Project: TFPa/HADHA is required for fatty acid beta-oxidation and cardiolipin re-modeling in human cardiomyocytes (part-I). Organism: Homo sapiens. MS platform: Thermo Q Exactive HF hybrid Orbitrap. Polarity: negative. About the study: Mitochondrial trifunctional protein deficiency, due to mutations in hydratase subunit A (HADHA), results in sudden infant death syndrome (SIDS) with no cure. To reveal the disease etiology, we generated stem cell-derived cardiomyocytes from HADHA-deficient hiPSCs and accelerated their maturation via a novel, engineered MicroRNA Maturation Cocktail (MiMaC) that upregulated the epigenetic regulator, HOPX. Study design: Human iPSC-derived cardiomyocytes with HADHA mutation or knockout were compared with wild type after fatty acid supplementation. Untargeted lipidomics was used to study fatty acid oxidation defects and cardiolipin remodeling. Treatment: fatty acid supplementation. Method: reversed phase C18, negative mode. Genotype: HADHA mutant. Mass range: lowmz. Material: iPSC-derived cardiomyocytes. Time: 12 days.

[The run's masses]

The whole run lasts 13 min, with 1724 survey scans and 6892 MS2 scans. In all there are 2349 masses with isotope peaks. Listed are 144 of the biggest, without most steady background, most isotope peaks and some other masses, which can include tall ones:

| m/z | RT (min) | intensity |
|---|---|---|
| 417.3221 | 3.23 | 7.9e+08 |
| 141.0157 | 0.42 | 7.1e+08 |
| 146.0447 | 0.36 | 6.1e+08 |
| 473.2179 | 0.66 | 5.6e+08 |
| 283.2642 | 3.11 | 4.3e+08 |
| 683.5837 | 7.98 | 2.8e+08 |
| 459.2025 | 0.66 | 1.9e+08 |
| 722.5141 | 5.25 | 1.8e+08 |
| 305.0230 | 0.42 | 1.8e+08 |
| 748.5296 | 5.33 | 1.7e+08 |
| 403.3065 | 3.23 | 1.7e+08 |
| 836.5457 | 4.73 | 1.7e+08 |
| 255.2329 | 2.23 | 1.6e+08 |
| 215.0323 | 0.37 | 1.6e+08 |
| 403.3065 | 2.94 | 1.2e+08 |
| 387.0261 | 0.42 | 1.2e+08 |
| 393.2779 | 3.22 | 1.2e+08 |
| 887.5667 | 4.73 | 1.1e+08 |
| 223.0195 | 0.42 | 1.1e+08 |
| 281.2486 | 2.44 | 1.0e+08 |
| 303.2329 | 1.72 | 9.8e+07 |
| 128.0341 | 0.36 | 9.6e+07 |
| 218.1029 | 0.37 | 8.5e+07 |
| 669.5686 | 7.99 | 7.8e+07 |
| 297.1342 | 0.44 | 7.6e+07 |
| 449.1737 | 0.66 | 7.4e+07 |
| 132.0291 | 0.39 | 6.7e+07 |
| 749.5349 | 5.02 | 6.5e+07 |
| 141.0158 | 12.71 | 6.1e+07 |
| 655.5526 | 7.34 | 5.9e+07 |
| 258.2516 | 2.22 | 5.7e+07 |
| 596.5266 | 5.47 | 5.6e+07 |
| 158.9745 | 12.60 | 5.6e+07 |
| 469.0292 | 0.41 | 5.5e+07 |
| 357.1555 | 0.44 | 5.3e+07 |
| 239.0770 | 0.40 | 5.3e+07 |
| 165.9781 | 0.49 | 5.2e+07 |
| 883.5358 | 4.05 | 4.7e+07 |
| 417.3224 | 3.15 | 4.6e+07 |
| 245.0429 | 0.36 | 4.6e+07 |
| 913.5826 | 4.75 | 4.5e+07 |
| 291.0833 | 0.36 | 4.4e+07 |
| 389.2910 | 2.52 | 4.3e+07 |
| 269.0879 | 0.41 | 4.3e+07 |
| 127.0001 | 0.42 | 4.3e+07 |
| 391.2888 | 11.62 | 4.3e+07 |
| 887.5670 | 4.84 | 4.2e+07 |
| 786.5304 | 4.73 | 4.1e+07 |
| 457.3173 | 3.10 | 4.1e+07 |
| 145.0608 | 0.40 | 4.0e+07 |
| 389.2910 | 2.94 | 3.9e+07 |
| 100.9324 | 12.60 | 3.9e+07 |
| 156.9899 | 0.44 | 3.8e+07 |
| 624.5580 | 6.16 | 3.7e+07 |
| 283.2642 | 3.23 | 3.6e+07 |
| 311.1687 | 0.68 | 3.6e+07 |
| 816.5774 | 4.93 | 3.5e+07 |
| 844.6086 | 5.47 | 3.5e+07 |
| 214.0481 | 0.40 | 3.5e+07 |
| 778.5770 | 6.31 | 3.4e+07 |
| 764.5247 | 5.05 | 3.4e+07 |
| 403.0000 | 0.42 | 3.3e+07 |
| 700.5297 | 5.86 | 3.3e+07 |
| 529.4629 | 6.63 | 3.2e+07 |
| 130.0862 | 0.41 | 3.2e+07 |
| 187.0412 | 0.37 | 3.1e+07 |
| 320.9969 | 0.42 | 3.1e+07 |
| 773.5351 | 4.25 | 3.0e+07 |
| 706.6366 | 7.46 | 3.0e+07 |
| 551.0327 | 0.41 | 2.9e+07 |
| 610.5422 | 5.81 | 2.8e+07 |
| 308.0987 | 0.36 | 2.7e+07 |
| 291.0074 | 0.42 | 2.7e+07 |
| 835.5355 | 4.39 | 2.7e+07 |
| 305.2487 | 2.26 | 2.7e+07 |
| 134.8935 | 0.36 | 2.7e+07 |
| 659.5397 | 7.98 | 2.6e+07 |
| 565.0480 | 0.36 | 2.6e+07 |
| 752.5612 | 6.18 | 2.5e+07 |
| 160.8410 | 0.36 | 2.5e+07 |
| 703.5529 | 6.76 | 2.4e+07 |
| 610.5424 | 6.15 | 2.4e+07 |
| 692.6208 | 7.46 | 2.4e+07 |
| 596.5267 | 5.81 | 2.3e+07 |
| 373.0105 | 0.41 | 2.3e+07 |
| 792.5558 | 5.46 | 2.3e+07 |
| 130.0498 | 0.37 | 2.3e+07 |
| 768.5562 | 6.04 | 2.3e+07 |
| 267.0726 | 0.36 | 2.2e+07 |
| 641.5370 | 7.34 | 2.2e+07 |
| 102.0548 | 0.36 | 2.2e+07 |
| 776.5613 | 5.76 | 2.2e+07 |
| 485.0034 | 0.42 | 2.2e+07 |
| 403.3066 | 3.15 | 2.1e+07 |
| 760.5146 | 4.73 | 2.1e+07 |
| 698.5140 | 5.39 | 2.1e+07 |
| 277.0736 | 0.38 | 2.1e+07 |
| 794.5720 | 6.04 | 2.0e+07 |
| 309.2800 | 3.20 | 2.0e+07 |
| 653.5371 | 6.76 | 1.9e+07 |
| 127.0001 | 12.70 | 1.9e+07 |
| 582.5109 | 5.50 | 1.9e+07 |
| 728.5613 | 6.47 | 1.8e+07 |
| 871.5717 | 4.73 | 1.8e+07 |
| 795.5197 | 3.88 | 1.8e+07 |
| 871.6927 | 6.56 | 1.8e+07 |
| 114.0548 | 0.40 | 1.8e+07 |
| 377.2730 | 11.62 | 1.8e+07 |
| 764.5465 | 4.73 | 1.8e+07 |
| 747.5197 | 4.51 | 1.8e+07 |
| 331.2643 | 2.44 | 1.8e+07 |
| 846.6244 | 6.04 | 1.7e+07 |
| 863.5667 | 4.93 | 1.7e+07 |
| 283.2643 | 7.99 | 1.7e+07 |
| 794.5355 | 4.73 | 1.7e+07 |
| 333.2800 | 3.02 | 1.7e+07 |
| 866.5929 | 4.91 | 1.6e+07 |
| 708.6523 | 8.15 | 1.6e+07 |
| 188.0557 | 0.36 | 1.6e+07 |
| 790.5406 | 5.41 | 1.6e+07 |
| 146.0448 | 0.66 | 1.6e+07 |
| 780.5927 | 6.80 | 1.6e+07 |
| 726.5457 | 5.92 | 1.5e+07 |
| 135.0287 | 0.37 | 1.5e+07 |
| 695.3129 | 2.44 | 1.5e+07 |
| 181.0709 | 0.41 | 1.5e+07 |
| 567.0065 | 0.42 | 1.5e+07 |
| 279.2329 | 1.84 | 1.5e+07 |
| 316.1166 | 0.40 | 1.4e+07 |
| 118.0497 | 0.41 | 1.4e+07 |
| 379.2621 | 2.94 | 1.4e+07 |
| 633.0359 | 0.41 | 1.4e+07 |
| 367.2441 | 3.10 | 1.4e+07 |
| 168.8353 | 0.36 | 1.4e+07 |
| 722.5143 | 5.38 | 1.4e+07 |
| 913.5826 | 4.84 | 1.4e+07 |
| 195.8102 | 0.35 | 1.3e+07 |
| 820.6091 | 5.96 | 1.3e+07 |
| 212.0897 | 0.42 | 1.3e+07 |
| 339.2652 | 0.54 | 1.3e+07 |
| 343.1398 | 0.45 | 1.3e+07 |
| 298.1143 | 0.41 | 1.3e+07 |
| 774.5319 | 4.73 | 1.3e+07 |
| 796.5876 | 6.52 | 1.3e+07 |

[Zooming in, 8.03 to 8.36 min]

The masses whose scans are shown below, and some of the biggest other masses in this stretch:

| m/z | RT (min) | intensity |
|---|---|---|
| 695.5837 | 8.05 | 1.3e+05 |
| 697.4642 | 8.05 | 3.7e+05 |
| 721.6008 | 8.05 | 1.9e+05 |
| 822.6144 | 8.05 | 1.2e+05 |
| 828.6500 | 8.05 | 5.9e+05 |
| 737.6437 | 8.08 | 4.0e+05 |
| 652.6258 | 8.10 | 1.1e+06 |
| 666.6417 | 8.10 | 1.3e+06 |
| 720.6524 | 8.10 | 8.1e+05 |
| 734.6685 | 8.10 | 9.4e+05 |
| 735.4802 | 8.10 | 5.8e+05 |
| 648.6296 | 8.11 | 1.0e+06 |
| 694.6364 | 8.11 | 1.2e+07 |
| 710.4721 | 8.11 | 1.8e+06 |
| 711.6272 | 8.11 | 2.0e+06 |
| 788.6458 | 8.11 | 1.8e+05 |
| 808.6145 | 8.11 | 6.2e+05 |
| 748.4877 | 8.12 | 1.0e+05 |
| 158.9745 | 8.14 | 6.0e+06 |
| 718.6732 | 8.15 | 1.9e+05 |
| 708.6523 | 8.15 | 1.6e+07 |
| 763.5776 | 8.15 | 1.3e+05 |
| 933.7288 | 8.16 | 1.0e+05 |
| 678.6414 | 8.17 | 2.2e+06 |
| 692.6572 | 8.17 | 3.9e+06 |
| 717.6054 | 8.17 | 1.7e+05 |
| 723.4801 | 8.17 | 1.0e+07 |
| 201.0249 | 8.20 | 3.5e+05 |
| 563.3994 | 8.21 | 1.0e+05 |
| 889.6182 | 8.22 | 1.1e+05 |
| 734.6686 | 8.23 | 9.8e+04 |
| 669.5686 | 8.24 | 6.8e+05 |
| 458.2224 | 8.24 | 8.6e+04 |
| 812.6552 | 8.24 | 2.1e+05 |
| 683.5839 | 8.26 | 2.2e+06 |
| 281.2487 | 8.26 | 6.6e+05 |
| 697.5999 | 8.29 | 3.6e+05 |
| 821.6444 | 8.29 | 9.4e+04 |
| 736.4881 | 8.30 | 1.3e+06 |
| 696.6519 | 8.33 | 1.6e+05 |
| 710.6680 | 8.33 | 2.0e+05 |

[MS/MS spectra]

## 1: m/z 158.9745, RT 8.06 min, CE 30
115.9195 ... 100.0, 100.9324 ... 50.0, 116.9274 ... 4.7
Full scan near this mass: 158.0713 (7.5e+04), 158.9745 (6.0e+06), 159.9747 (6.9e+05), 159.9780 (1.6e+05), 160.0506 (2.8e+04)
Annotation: Reads as inorganic or metal-containing ion. (p = 0.80)

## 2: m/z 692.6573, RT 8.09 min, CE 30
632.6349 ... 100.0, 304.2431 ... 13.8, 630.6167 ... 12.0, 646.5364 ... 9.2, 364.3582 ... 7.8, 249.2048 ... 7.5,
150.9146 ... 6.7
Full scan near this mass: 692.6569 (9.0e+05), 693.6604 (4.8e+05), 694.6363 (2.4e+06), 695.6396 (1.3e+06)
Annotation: Ion formula probably C44H86NO4-. This scan alone may not settle the call. (p = 0.88).
Annotated peaks: 632.6349 C42H82NO2- loss of C2H4O2 | 364.3582 C24H46NO-

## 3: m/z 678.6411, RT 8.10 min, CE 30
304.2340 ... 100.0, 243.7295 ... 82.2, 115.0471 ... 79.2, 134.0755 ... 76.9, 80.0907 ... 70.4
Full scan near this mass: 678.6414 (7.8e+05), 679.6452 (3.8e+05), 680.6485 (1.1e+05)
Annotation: Ion formula probably C43H84NO4-. This scan alone may not settle the call. Some main peaks are unassigned, so the spectrum may be mixed.

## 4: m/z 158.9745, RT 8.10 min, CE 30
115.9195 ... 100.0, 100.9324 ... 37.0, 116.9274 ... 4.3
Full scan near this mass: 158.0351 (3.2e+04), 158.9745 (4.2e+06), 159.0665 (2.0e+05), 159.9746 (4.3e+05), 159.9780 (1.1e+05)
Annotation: Reads as inorganic or metal-containing ion. (p = 0.80)

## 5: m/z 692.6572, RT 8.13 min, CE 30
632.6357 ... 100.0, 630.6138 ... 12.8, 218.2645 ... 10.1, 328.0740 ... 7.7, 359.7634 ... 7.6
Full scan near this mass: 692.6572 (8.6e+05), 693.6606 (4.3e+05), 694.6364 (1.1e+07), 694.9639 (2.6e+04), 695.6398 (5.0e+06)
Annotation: Ion formula probably C44H86NO4-. This scan alone may not settle the call. (p = 0.88).
Annotated peaks: 632.6357 C42H82NO2- loss of C2H4O2

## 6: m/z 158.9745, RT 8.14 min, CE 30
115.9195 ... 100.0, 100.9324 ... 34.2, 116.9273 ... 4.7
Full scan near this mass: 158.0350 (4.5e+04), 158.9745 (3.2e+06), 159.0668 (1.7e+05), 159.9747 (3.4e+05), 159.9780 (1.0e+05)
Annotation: Reads as inorganic or metal-containing ion. (p = 0.80)

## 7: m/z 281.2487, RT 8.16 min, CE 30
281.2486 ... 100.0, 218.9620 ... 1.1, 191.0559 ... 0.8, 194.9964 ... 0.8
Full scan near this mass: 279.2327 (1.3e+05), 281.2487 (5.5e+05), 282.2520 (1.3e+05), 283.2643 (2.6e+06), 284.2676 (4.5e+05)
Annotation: Ion formula probably C18H33O2-.

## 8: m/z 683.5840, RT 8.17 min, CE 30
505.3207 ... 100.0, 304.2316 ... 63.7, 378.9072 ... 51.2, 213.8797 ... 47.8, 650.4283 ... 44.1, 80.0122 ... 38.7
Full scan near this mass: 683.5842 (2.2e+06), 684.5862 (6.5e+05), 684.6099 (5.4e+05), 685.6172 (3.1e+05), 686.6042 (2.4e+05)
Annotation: Ion formula probably C41H79O7-. Some main peaks are unassigned, so the spectrum may be mixed.

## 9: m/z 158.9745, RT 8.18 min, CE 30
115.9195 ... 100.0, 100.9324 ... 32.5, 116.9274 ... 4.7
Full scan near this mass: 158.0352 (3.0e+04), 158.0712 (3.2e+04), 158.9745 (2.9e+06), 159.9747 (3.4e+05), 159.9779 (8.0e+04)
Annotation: Reads as inorganic or metal-containing ion. (p = 0.80)

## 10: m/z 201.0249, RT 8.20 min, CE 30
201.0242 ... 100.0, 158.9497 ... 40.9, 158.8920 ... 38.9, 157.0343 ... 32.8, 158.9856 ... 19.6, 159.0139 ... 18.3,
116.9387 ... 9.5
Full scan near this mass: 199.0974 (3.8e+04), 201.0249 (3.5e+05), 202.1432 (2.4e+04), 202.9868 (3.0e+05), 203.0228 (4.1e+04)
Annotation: Reads as inorganic or metal-containing ion. (p = 0.80)

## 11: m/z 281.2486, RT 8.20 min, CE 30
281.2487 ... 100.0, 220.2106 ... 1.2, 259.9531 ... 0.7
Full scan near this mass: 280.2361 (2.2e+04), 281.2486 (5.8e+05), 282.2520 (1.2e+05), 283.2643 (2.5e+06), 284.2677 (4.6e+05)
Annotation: Ion formula probably C18H33O2-. Possibly formed in the source.

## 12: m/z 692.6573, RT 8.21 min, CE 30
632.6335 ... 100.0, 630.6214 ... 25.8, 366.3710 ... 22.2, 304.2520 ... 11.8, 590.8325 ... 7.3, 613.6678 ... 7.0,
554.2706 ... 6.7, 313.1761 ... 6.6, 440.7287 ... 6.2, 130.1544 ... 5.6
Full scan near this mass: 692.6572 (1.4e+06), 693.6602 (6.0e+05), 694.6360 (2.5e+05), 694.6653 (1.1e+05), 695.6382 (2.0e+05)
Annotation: Ion formula probably C44H86NO4-. This scan alone may not settle the call. (p = 0.88).
Annotated peaks: 632.6335 C42H82NO2- loss of C2H4O2

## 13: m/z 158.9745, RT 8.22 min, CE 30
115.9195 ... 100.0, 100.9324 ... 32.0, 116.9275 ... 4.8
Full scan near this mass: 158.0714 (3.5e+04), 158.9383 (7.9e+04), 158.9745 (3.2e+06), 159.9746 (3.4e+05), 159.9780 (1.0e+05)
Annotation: Reads as inorganic or metal-containing ion. (p = 0.80)

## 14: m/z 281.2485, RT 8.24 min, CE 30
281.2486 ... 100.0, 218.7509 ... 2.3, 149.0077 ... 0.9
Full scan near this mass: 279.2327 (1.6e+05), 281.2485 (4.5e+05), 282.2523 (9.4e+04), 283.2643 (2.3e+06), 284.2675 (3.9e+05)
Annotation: Ion formula probably C18H33O2-. Possibly formed in the source.

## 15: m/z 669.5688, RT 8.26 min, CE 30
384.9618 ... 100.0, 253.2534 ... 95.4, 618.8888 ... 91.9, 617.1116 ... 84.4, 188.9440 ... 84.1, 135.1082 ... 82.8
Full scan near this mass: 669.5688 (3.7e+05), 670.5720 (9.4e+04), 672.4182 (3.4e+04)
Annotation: Ion formula probably C40H77O7-. Some main peaks are unassigned, so the spectrum may be mixed.

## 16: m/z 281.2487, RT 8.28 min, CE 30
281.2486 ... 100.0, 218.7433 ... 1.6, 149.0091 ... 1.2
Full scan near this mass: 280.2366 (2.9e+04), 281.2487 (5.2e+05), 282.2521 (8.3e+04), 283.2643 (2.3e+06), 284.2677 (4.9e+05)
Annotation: Ion formula probably C18H33O2-. Possibly formed in the source.

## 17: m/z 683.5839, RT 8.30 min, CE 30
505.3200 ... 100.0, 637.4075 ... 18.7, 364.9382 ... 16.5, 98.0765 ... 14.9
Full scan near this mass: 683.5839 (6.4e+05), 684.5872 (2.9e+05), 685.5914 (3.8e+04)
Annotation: Ion formula probably C41H79O7-. Some main peaks are unassigned, so the spectrum may be mixed.

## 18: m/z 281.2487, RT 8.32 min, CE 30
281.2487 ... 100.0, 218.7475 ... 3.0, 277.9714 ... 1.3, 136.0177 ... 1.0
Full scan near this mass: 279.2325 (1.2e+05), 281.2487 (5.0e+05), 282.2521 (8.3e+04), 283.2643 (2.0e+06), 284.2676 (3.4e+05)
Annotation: Ion formula probably C18H33O2-.

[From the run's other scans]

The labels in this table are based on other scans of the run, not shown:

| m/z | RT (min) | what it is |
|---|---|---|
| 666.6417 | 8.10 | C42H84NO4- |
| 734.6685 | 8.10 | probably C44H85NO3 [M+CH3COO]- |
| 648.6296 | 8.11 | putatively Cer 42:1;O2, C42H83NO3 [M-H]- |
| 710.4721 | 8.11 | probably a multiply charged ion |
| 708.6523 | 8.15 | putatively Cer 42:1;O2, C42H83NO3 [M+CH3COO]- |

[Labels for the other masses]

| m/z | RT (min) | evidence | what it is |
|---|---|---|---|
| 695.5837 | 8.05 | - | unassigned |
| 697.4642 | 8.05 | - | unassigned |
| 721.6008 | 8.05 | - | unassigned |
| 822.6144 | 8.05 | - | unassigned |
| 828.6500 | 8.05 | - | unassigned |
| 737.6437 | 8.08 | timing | probably [M+NO3]- of the molecule that gives 734.6685 (C44H85NO3) |
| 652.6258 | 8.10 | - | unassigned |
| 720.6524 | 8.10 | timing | probably [M+HCOO]- of the molecule that gives 734.6685 (C44H85NO3) |
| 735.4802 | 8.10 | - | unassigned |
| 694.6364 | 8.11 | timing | probably [M+HCOO]- of the molecule that gives 648.6296 (putatively Cer 42:1;O2) |
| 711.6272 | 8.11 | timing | probably [M+NO3]- of the molecule that gives 648.6296 (putatively Cer 42:1;O2) |
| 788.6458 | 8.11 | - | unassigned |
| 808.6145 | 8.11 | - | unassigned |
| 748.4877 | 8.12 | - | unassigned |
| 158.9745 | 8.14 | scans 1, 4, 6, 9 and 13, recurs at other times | probably an inorganic or metal-containing ion (perhaps background, or a peak's tail) |
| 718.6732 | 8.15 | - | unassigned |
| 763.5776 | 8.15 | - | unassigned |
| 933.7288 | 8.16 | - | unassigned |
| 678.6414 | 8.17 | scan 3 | tentatively C43H84NO4- (the spectrum may be mixed) |
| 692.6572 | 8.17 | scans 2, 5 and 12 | tentatively C44H86NO4- |
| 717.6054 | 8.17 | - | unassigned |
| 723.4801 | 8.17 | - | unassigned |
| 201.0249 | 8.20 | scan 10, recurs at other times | probably an inorganic or metal-containing ion (perhaps background, or a peak's tail) |
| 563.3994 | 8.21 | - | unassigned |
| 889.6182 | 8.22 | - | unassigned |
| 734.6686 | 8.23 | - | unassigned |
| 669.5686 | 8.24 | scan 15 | tentatively C40H77O7- (the spectrum may be mixed) |
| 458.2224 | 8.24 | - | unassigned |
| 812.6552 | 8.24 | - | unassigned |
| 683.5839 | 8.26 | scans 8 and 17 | tentatively C41H79O7- (the spectrum may be mixed) |
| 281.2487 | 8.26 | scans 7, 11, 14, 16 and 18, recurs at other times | tentatively C18H33O2- (perhaps background, or a peak's tail) |
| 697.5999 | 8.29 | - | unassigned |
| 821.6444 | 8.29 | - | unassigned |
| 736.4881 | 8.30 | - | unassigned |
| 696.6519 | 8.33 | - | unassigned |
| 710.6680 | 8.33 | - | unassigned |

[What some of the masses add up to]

- At 8.10 min, 3 masses probably come from one molecule, C44H85NO3: 734.6685 [M+CH3COO]-, 720.6524 [M+HCOO]- and 737.6437 [M+NO3]-.
- At 8.11 min, 3 masses probably come from one molecule, putatively Cer 42:1;O2 (C42H83NO3): 648.6296 [M-H]-, 694.6364 [M+HCOO]- and 711.6272 [M+NO3]-.